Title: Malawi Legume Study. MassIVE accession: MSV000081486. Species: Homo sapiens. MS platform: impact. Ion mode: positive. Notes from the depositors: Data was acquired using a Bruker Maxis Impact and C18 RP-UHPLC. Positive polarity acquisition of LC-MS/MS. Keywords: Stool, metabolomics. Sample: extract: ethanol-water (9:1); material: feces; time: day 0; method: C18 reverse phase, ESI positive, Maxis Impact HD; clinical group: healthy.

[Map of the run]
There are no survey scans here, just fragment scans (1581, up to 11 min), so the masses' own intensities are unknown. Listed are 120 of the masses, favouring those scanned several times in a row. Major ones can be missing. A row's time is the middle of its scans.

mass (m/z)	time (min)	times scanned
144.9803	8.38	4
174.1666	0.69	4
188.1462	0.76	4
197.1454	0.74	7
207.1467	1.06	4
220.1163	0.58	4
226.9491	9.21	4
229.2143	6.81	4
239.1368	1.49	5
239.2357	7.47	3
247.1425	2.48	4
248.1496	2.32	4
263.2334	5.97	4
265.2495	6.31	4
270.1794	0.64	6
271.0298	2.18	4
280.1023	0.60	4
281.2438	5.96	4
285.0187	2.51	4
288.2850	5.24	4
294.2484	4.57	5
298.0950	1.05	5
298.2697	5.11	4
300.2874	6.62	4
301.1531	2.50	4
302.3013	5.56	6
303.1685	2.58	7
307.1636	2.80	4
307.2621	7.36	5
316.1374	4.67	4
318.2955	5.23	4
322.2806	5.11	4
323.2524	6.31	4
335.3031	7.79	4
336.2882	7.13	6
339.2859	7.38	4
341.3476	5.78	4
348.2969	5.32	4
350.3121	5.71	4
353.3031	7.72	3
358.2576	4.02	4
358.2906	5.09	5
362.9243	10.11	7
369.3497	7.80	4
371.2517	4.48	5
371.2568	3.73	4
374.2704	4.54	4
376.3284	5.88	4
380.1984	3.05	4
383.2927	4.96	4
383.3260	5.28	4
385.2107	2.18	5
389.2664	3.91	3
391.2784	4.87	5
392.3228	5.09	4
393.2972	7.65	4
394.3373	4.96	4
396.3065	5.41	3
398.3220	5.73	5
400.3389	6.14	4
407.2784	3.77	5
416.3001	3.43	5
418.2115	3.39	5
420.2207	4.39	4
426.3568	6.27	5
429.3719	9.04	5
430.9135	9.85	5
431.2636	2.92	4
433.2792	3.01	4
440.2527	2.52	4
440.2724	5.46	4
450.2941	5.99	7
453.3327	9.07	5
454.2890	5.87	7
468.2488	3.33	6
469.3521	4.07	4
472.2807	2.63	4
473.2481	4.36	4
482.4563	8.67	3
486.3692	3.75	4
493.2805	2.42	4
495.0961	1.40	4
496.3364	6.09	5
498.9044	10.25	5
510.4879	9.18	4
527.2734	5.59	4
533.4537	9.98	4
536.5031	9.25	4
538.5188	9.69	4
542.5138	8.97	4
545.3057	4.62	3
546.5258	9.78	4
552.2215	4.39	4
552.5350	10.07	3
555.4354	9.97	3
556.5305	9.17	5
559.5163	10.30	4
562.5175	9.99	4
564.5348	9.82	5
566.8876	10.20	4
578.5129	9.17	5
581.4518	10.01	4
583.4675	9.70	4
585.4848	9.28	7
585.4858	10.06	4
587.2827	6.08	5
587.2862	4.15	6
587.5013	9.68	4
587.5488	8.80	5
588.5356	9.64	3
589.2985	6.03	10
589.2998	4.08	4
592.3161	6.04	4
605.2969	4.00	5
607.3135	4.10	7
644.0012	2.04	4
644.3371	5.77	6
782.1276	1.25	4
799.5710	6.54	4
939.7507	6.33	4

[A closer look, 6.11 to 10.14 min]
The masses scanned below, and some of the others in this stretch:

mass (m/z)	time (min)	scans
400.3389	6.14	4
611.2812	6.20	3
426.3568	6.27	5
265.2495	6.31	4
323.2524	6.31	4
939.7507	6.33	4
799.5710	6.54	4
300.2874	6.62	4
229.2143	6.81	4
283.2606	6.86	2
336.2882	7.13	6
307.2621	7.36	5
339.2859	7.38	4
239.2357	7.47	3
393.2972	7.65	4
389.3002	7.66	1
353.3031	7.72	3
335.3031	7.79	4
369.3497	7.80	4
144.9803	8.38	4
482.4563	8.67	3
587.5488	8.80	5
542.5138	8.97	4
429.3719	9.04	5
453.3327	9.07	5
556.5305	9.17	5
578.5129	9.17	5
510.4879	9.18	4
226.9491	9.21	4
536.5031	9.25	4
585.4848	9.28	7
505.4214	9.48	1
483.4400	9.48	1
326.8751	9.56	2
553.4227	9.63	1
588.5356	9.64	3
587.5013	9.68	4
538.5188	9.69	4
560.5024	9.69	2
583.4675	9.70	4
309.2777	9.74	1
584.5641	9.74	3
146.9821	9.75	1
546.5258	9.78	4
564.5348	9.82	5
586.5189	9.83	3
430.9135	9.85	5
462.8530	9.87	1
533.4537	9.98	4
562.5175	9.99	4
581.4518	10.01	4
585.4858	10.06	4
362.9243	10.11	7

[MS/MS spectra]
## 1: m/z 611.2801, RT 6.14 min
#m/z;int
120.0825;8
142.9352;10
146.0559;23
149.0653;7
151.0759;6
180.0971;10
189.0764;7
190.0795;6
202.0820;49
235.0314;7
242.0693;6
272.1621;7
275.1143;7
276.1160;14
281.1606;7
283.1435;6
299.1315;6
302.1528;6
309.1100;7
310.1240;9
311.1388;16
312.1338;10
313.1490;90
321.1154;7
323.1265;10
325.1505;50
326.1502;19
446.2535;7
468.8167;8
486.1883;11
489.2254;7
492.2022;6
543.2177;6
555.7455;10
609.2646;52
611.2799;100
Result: Best ion formula, uncertain: C33H40N4NaO6+. This ion alone may not settle the call.
Assigned peaks:
151.0759 C9H11O2+
180.0971 C5H14N3O4+
190.0795 C4H13N3NaO4+
235.0314 C8H8N2NaO5+
299.1315 C10H20N4NaO5+
321.1154 C12H18N4NaO5+
543.2177 C28H32N4NaO6+ loss of C5H8
611.2799 C33H40N4NaO6+ precursor

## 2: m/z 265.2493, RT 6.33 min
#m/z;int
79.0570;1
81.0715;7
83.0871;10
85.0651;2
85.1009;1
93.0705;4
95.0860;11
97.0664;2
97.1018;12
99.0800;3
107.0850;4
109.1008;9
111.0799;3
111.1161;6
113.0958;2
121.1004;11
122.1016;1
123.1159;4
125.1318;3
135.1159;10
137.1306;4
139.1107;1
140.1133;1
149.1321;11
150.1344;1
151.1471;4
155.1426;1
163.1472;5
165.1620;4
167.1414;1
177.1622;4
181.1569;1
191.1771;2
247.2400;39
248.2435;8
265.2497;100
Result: Tentative formulas, best first: C16H34NaO+, score 0.15.

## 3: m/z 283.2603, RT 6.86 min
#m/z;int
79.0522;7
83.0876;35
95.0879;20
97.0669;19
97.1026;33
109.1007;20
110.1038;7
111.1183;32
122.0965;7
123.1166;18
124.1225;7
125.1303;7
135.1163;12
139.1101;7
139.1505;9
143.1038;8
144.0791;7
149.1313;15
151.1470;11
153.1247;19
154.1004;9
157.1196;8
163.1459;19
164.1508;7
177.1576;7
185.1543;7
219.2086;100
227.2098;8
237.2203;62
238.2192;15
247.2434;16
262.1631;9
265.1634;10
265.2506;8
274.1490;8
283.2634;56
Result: No confident match or formula.

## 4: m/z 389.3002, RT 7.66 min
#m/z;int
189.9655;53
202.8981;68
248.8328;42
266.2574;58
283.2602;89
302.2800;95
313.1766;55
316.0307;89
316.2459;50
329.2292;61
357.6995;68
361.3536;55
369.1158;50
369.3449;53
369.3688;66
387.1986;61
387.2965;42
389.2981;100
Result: Best ion formula, uncertain: C23H42NaO3+. This ion alone may not settle the call. Much of the strong signal is not assigned to this ion.

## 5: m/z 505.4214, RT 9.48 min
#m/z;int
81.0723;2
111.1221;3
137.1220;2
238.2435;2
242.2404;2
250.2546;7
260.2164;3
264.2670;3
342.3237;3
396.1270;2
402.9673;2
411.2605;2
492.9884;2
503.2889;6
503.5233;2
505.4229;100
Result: Best ion formula, uncertain: C30H58NaO4+. This ion alone may not settle the call.

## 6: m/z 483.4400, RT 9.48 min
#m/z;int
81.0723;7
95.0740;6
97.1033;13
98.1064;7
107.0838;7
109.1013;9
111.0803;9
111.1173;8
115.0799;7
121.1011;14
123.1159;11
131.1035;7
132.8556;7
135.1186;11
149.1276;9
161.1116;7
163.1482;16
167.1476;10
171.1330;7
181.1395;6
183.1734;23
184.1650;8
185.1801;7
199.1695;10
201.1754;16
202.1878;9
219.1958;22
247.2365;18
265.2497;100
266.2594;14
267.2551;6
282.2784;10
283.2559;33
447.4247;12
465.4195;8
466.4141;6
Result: C30H59O4+; most likely C30H58O4 as [M+H]+. No structure assigned. Likely class: Fatty Acyls.
Assigned peaks:
109.1013 C8H13+
111.0803 C7H11O+
111.1173 C8H15+
121.1011 C9H13+
123.1159 C9H15+
163.1482 C12H19+
183.1734 C12H23O+
199.1695 C12H23O2+
219.1958 C12H27O3+
265.2497 C18H33O+
Structure candidates for C30H58O4 [M+H]+, most likely first:
4-dodecanoyloxyoctadecanoic acid, CCCCCCCCCCCCCCC(CCC(=O)O)OC(=O)CCCCCCCCCCC 15%
2-dodecanoyloxyoctadecanoic acid, CCCCCCCCCCCCCCCCC(OC(=O)CCCCCCCCCCC)C(=O)O 12%
5-dodecanoyloxyoctadecanoic acid, CCCCCCCCCCCCCC(CCCC(=O)O)OC(=O)CCCCCCCCCCC 10%
2-hexadecanoyloxytetradecanoic acid, CCCCCCCCCCCCCCCC(=O)OC(CCCCCCCCCCCC)C(=O)O 6%
2-tetradecanoyloxyhexadecanoic acid, CCCCCCCCCCCCCCC(OC(=O)CCCCCCCCCCCCC)C(=O)O 4%
none of these 53%

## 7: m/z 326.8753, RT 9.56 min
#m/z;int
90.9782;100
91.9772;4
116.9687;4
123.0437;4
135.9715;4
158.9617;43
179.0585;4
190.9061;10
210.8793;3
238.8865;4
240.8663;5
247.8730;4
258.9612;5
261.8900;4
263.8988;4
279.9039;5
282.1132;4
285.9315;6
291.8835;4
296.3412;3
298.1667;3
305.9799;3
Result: Reads as inorganic or metal-containing ion.

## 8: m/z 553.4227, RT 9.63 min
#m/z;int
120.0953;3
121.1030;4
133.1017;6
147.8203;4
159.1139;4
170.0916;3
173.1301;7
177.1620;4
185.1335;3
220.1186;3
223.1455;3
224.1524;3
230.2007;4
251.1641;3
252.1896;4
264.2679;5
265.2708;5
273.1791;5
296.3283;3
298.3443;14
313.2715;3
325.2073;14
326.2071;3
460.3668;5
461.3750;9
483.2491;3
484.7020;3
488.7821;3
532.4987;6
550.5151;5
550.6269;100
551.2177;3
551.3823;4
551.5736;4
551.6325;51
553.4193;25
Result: Best ion formula, uncertain: C34H58NaO4+. Much of the strong signal is not assigned to this ion.

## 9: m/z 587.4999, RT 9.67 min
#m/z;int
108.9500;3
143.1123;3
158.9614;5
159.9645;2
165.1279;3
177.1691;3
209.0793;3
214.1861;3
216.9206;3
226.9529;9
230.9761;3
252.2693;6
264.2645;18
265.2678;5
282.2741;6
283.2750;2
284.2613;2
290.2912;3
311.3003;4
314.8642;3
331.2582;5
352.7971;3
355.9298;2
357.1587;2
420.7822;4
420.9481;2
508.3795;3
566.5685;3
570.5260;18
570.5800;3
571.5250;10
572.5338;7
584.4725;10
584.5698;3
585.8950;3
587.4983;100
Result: Best ion formula, uncertain: C36H68NaO4+. This ion alone may not settle the call.

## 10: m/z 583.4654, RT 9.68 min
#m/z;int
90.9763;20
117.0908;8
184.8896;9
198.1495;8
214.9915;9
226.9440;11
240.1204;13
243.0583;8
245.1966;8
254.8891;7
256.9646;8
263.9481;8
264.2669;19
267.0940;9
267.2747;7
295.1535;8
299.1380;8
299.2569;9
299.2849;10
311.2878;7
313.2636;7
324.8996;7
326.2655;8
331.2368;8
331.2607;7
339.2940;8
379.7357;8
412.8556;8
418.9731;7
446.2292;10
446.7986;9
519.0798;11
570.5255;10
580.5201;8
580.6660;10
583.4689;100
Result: Best ion formula, uncertain: C36H64NaO4+. This ion alone may not settle the call.

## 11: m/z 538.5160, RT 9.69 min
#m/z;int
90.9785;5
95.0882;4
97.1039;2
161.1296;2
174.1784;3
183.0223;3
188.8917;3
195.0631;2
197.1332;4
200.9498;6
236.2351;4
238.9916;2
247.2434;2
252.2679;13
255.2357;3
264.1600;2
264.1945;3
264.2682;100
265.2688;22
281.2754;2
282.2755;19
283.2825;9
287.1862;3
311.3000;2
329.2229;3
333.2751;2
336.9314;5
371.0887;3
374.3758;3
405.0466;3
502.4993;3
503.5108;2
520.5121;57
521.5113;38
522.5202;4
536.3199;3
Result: Tentatively the lipid Cer 34:1;O2 (C34H67NO3, [M+H]+). A better scan would help confirm this.
Assigned peaks:
236.2351 C16H30N+
252.2679 C17H34N+
264.2682 C18H34N+

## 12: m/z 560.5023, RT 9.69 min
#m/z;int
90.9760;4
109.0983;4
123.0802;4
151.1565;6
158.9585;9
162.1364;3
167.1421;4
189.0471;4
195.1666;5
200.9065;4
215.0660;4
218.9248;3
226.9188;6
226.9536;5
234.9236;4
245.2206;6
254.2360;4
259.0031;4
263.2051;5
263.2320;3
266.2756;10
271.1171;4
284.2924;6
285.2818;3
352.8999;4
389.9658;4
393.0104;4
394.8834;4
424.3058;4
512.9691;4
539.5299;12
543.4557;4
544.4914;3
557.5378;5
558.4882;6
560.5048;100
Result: Elutes with scan 11, and the two masses fit one molecule, C34H67NO3, as [M+H]+ there and [M+Na]+ here. From this scan alone: Best ion formula, uncertain: C36H66NO3+. A better scan would help confirm this.

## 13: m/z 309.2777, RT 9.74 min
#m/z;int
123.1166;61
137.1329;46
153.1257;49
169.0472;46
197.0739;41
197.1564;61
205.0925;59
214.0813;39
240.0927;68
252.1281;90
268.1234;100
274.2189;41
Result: Best ion formula, uncertain: C20H37O2+. A better scan would help confirm this.

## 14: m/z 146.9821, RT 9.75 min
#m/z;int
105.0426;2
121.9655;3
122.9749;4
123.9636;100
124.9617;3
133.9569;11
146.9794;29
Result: Reads as inorganic or metal-containing ion.

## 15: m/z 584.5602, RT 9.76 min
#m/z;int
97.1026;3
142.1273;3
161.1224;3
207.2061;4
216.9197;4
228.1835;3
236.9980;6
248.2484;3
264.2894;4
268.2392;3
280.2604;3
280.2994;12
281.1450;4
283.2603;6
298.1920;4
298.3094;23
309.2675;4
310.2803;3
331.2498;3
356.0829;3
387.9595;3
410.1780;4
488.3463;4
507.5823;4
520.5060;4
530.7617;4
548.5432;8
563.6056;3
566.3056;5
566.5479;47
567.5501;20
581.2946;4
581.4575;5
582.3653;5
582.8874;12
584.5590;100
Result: C36H74NO4+; most likely C36H73NO4 as [M+H]+. No structure assigned. Likely class: Sphingolipids.
Assigned peaks:
280.2604 C18H34NO+
280.2994 C19H38N+
283.2603 C18H35O2+
298.3094 C19H40NO+
520.5060 C34H66NO2+
566.5479 C36H72NO3+ loss of H2O
584.5590 C36H74NO4+ precursor

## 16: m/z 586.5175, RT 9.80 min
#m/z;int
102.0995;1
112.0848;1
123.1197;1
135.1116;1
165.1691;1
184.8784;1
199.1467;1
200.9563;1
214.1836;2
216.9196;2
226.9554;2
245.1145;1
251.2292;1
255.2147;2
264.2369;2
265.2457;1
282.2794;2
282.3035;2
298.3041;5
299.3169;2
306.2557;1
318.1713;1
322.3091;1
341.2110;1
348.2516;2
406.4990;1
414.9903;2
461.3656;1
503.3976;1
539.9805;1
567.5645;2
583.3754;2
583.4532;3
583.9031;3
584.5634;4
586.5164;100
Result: Composition C36H69NNaO3+; not identified further. This ion alone may not settle the call.

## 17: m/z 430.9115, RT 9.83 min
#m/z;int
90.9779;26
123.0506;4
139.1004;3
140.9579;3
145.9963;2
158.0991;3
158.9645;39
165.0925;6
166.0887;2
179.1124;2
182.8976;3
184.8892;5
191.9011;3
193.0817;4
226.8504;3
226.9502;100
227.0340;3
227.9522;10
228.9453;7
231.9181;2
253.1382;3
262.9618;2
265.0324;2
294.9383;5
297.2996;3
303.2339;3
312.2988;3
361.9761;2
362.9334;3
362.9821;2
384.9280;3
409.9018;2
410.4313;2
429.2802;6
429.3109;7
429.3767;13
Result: Reads as salt cluster ion.

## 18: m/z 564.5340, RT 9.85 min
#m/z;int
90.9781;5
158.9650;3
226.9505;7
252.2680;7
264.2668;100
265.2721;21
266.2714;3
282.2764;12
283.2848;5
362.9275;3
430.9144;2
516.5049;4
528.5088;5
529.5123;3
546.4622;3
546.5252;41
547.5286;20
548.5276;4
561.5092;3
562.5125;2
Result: ceramide; Cer 18:1;O2/18:1; C36H69NO3; [M+H]+.
Assigned peaks:
252.2680 C17H34N+
264.2668 C18H34N+
282.2764 C18H36NO+
528.5088 C36H66NO+ loss of 2 H2O
546.5252 C36H68NO2+ loss of H2O

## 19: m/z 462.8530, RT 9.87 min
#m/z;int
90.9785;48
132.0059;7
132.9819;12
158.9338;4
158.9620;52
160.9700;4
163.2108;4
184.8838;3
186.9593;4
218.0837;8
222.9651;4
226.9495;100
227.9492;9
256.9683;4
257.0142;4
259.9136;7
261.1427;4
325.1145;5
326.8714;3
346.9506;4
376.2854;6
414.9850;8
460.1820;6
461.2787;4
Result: Reads as inorganic or metal-containing ion.

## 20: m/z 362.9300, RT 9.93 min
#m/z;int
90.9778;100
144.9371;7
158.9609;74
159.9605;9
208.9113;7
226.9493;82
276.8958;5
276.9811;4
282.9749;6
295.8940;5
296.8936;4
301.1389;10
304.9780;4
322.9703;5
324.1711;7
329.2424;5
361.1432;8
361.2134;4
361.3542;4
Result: Reads as salt cluster ion.

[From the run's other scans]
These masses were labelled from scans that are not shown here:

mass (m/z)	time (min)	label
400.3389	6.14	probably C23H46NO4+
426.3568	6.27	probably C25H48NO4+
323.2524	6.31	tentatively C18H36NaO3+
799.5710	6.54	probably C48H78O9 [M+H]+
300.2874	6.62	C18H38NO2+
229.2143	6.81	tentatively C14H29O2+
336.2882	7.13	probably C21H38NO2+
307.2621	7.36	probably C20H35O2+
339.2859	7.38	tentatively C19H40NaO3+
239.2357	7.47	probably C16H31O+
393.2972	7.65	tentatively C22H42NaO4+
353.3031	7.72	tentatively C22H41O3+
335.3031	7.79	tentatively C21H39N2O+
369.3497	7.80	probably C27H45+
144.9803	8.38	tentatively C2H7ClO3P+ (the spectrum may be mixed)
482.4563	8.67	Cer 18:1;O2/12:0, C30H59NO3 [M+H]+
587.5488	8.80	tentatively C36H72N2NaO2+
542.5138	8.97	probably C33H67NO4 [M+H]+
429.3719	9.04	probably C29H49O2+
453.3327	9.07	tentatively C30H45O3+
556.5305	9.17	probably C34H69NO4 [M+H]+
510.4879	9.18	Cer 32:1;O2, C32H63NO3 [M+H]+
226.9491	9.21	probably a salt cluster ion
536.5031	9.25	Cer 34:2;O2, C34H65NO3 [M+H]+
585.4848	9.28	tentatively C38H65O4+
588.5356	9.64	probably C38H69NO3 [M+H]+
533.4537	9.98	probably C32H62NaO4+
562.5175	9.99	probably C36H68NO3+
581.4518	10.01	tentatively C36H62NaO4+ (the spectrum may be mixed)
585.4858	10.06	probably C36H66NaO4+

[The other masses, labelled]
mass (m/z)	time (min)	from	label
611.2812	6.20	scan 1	tentatively C33H40N4NaO6+
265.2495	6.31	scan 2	unknown
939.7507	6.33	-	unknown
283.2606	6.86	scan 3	unknown
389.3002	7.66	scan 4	tentatively C23H42NaO3+ (the spectrum may be mixed)
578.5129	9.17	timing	probably [M+Na]+ of the molecule that gives 556.5305 (C34H69NO4)
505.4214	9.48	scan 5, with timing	probably [M+Na]+ of the molecule that gives 483.4400 (C30H58O4)
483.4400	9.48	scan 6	probably C30H58O4 [M+H]+
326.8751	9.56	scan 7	probably an inorganic or metal-containing ion
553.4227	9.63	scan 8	tentatively C34H58NaO4+ (the spectrum may be mixed)
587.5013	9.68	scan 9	tentatively C36H68NaO4+
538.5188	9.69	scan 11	tentatively Cer 34:1;O2, C34H67NO3 [M+H]+
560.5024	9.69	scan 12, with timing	tentatively C36H66NO3+, though it may just be [M+Na]+ of the molecule that gives 538.5188 (tentatively Cer 34:1;O2)
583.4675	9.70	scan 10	tentatively C36H64NaO4+
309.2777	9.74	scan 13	tentatively C20H37O2+
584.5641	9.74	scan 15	probably C36H73NO4 [M+H]+
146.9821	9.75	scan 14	probably an inorganic or metal-containing ion
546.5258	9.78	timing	probably [M+H-H2O]+ of the molecule that gives 564.5348 (Cer 18:1;O2/18:1)
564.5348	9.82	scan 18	Cer 18:1;O2/18:1, C36H69NO3 [M+H]+
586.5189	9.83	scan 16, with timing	probably [M+Na]+ of the molecule that gives 564.5348 (Cer 18:1;O2/18:1)
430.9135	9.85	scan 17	probably a salt cluster ion
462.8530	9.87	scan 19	probably an inorganic or metal-containing ion
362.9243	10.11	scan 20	probably a salt cluster ion

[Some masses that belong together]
- At 9.17 min, 2 masses probably come from one molecule, C34H69NO4: 556.5305 [M+H]+ and 578.5129 [M+Na]+.
- At 9.48 min, 2 masses probably come from one molecule, C30H58O4: 483.4400 [M+H]+ and 505.4214 [M+Na]+.
- At 9.82 min, 3 masses probably come from one molecule, Cer 18:1;O2/18:1 (C36H69NO3): 564.5348 [M+H]+, 586.5189 [M+Na]+ and 546.5258 [M+H-H2O]+.